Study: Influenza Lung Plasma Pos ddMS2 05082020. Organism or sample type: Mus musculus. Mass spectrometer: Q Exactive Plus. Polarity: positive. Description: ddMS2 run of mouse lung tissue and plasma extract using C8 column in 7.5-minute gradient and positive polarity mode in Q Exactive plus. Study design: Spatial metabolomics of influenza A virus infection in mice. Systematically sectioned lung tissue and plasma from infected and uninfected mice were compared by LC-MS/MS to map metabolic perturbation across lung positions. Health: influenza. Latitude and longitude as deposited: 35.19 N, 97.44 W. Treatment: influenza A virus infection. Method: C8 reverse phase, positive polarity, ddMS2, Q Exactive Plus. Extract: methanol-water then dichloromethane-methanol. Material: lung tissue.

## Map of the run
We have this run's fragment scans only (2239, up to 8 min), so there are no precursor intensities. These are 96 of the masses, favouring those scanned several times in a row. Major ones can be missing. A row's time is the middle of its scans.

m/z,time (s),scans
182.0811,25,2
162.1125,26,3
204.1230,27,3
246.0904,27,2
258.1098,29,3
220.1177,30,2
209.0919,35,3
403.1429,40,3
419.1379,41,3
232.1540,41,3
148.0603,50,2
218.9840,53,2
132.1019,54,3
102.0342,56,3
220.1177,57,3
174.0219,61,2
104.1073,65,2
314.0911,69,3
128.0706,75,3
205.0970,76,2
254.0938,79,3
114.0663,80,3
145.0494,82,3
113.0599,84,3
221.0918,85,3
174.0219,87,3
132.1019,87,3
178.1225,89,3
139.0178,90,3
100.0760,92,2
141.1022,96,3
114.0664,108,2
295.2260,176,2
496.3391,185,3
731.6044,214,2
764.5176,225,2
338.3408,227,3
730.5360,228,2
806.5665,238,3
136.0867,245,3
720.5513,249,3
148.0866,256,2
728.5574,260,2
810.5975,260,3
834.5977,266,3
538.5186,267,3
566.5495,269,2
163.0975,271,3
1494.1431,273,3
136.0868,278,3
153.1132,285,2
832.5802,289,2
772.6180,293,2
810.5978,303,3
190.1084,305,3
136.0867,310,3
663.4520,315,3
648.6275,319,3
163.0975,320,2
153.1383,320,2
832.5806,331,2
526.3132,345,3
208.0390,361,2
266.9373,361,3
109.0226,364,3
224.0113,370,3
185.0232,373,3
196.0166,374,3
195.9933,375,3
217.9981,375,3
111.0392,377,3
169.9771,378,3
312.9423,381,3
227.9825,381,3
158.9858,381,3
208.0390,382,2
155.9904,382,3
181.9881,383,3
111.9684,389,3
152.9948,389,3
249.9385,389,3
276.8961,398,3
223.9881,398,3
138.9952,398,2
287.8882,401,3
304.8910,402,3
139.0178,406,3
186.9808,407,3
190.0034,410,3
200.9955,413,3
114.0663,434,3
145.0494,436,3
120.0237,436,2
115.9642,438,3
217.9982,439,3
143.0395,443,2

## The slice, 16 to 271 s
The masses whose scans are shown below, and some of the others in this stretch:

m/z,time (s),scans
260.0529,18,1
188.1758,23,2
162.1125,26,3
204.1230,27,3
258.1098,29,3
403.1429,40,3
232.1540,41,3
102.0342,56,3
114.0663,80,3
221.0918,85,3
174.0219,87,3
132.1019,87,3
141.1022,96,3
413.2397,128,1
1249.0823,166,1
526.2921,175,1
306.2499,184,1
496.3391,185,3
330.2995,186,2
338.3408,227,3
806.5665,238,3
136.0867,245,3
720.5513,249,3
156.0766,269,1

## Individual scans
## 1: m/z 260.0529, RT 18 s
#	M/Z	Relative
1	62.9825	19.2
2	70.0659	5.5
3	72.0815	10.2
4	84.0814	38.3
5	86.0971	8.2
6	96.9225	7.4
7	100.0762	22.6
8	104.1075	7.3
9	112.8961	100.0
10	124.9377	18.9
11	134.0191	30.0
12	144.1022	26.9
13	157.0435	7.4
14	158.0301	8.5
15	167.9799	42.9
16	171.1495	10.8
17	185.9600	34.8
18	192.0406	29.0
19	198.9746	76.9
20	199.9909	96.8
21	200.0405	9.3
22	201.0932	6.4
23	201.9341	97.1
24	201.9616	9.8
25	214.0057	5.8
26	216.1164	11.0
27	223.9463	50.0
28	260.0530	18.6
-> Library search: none. No formula scored well. Small ions: 104.1075 C5H14NO+, 100.0762 C5H10NO+, 72.0815 C4H10N+, 70.0659 C4H8N+.

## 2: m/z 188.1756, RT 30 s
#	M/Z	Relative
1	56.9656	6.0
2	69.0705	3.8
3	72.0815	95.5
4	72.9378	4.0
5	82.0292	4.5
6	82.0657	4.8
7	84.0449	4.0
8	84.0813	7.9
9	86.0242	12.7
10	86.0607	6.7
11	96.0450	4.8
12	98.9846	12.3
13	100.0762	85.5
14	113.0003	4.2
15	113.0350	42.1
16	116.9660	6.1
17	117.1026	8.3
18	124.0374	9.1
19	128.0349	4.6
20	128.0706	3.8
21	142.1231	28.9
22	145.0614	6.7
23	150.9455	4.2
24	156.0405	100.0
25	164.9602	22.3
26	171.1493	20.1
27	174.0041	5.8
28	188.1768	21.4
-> C9H22N3O+; most likely C9H21N3O as [M+H]+. No structure assigned.
Fragment ions:
  188.1768 C9H22N3O+ (precursor)
  171.1493 C9H19N2O+ loss of NH3
  142.1231 C8H16NO+ loss of CH6N2
  117.1026 C5H13N2O+ loss of C4H9N
  100.0762 C5H10NO+ loss of C4H12N2
  96.0450 C5H6NO+
  86.0607 C4H8NO+ loss of C5H14N2
  84.0813 C5H10N+ loss of C4H12N2O
  84.0449 C4H6NO+
  82.0657 C5H8N+
  82.0292 C4H4NO+
  72.0815 C4H10N+ loss of C5H12N2O
Chance of each structure for C9H21N3O [M+H]+:
  22% N1-Acetylspermidine, CC(=O)NCCCNCCCCN
  15% 5-amino-N-(4-aminobutyl)pentanamide, NCCCCNC(=O)CCCCN
  63% not listed

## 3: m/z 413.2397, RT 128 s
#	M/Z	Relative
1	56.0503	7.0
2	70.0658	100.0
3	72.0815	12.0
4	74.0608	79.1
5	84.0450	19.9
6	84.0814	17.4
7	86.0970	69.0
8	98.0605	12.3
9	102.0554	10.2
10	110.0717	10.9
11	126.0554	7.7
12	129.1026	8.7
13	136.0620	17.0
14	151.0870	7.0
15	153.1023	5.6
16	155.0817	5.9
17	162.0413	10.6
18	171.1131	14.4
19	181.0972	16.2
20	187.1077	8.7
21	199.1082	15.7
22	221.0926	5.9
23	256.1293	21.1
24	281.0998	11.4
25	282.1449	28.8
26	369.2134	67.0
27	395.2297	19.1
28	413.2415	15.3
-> Best ion formula, uncertain: C19H33N4O6+.
Fragment ions:
  413.2415 C19H33N4O6+ (precursor)
  395.2297 C19H31N4O5+ loss of H2O
  369.2134 C17H29N4O5+ loss of C2H4O
  282.1449 C13H20N3O4+ loss of C6H13NO2
  256.1293 C11H18N3O4+ loss of C8H15NO2
  221.0926 C11H13N2O3+ loss of C8H20N2O3
  199.1082 C9H15N2O3+
  187.1077 C8H15N2O3+
  181.0972 C9H13N2O2+
  171.1131 C8H15N2O2+
  162.0413 C5H8NO5+
  155.0817 C7H11N2O2+
  153.1023 C8H13N2O+
  151.0870 C8H11N2O+
  136.0620 C4H10NO4+
  129.1026 C6H13N2O+
  126.0554 C6H8NO2+
  110.0717 C5H8N3+
  102.0554 C4H8NO2+
  98.0605 C5H8NO+
  86.0970 C5H12N+
  84.0814 C5H10N+
  84.0450 C4H6NO+
  74.0608 C3H8NO+
  72.0815 C4H10N+
  70.0658 C4H8N+
  56.0503 C3H6N+

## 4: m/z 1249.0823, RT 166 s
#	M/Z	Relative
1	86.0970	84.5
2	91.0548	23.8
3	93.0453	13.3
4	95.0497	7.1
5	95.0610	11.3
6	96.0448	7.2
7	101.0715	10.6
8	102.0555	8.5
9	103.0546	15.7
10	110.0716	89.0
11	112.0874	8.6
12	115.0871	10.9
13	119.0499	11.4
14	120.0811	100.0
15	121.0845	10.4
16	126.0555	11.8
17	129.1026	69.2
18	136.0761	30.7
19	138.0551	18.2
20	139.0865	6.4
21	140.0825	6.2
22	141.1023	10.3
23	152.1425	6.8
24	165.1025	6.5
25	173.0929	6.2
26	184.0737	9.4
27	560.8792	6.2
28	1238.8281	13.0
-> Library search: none. No formula scored well. Small ions: 173.0929 C7H13N2O3+, 140.0825 C6H10N3O+, 136.0761 C8H10NO+, 129.1026 C6H13N2O+, 126.0555 C6H8NO2+, 120.0811 C8H10N+, 115.0871 C5H11N2O+, 112.0874 C5H10N3+, 110.0716 C5H8N3+, 103.0546 C8H7+, 102.0555 C4H8NO2+, 101.0715 C4H9N2O+, 96.0448 C5H6NO+, 95.0610 C5H7N2+, 95.0497 C6H7O+, 93.0453 C5H5N2+, 91.0548 C7H7+, 86.0970 C5H12N+. Often a marker: 136.0761 (tyrosine immonium), 120.0811 (phenylalanine immonium), 110.0716 (histidine immonium); isomers are possible.

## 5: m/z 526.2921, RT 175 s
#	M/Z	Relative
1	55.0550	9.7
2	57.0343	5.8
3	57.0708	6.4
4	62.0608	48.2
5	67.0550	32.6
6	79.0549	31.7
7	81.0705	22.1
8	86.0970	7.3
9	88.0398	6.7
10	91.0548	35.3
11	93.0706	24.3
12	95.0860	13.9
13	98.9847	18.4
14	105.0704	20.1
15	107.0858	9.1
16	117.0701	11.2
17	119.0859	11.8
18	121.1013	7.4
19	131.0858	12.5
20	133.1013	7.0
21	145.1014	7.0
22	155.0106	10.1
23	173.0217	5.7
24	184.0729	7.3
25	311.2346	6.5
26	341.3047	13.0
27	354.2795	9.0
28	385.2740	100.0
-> Composition C27H45NO7P+; not identified further. Class: Glycerophospholipids.
Fragment ions:
  311.2346 C15H36O4P+
  173.0217 C3H10O6P+
  155.0106 C3H8O5P+
  145.1014 C11H13+
  133.1013 C10H13+
  131.0858 C10H11+
  121.1013 C9H13+
  119.0859 C9H11+
  117.0701 C9H9+
  107.0858 C8H11+
  105.0704 C8H9+
  98.9847 H4O4P+
  95.0860 C7H11+
  93.0706 C7H9+
  91.0548 C7H7+
  88.0398 C3H6NO2+
  86.0970 C5H12N+
  81.0705 C6H9+
  79.0549 C6H7+
  67.0550 C5H7+
  62.0608 C2H8NO+
  57.0708 C4H9+
  57.0343 C3H5O+
  55.0550 C4H7+

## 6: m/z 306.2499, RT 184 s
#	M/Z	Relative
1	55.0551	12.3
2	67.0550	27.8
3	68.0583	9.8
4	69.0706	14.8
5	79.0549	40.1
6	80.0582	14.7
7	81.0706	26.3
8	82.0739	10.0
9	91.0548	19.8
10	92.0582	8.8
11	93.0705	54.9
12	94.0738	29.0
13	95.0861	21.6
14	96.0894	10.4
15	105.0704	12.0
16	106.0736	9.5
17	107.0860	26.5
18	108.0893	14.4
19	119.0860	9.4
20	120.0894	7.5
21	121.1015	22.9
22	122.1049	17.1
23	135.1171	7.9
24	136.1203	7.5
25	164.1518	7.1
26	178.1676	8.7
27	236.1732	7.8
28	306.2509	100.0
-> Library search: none. No formula scored well. Small ions: 105.0704 C8H9+, 95.0861 C7H11+, 93.0705 C7H9+, 91.0548 C7H7+, 81.0706 C6H9+, 79.0549 C6H7+, 69.0706 C5H9+, 67.0550 C5H7+, 55.0551 C4H7+. Often a marker: 91.0548 (benzyl or tropylium); isomers are possible.

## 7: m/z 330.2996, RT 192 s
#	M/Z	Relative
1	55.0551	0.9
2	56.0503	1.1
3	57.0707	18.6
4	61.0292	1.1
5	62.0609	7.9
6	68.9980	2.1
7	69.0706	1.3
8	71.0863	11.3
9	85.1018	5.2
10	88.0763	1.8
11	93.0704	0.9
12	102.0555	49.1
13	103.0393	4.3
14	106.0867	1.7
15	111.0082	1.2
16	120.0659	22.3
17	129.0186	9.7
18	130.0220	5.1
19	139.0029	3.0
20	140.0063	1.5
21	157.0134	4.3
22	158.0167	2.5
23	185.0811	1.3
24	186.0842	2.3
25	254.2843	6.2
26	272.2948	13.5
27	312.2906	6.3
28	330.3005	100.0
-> Composition C19H40NO3+; not identified further. Class: Fatty Acyls.
Fragment ions:
  330.3005 C19H40NO3+ (precursor)
  312.2906 C19H38NO2+ loss of H2O
  272.2948 C17H38NO+ loss of C2H2O2
  254.2843 C17H36N+ loss of C2H4O3
  120.0659 C4H10NO3+
  103.0393 C4H7O3+
  102.0555 C4H8NO2+
  85.1018 C6H13+
  71.0863 C5H11+
  68.9980 C3HO2+
  62.0609 C2H8NO+
  57.0707 C4H9+

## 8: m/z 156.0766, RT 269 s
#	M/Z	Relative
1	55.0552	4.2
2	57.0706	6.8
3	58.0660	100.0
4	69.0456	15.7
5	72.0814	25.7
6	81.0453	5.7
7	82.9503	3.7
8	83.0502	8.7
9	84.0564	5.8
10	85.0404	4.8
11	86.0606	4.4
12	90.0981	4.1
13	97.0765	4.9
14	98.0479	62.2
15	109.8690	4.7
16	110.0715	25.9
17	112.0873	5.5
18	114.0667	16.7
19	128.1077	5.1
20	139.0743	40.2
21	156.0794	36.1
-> C6H10N3O2+; most likely C6H9N3O2 as [M+H]+. No structure assigned.
Fragment ions:
  139.0743 C6H9N3O+•
  114.0667 C4H8N3O+ loss of C2H2O
  112.0873 C5H10N3+ loss of CO2
  110.0715 C5H8N3+ loss of CH2O2
  97.0765 C5H9N2+ loss of CHNO2
  86.0606 C4H8NO+ loss of C2H2N2O
  85.0404 C3H5N2O+ loss of C3H5NO
  84.0564 C3H6N3+ loss of C3H4O2
  83.0502 C5H7O+ loss of CH3N3O
  81.0453 C4H5N2+ loss of C2H5NO2
  72.0814 C4H10N+ loss of C2N2O2
  69.0456 C3H5N2+ loss of C3H5NO2
  58.0660 C3H8N+ loss of C3H2N2O2
  57.0706 C4H9+ loss of C2HN3O2
  55.0552 C4H7+ loss of C2H3N3O2
Chance of each structure for C6H9N3O2 [M+H]+:
  36% histidine, NC(Cc1c[nH]cn1)C(=O)O
  64% not listed

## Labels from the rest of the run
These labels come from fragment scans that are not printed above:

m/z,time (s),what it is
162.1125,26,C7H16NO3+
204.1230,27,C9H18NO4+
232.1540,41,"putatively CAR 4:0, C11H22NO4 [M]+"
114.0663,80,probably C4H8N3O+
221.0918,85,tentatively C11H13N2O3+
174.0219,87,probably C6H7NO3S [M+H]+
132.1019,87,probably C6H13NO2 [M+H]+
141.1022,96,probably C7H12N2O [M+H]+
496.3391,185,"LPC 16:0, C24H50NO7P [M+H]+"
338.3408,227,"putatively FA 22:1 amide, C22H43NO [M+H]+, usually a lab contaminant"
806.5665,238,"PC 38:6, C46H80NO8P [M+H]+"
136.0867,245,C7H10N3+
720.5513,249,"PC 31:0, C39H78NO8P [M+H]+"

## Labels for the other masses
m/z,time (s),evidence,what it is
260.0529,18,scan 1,unassigned
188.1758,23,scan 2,probably C9H21N3O [M+H]+
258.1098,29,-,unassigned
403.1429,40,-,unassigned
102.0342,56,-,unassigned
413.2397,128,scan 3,tentatively C19H33N4O6+
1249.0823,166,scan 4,unassigned
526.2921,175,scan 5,C27H45NO7P+
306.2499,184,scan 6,unassigned
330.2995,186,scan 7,C19H40NO3+
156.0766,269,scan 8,probably C6H9N3O2 [M+H]+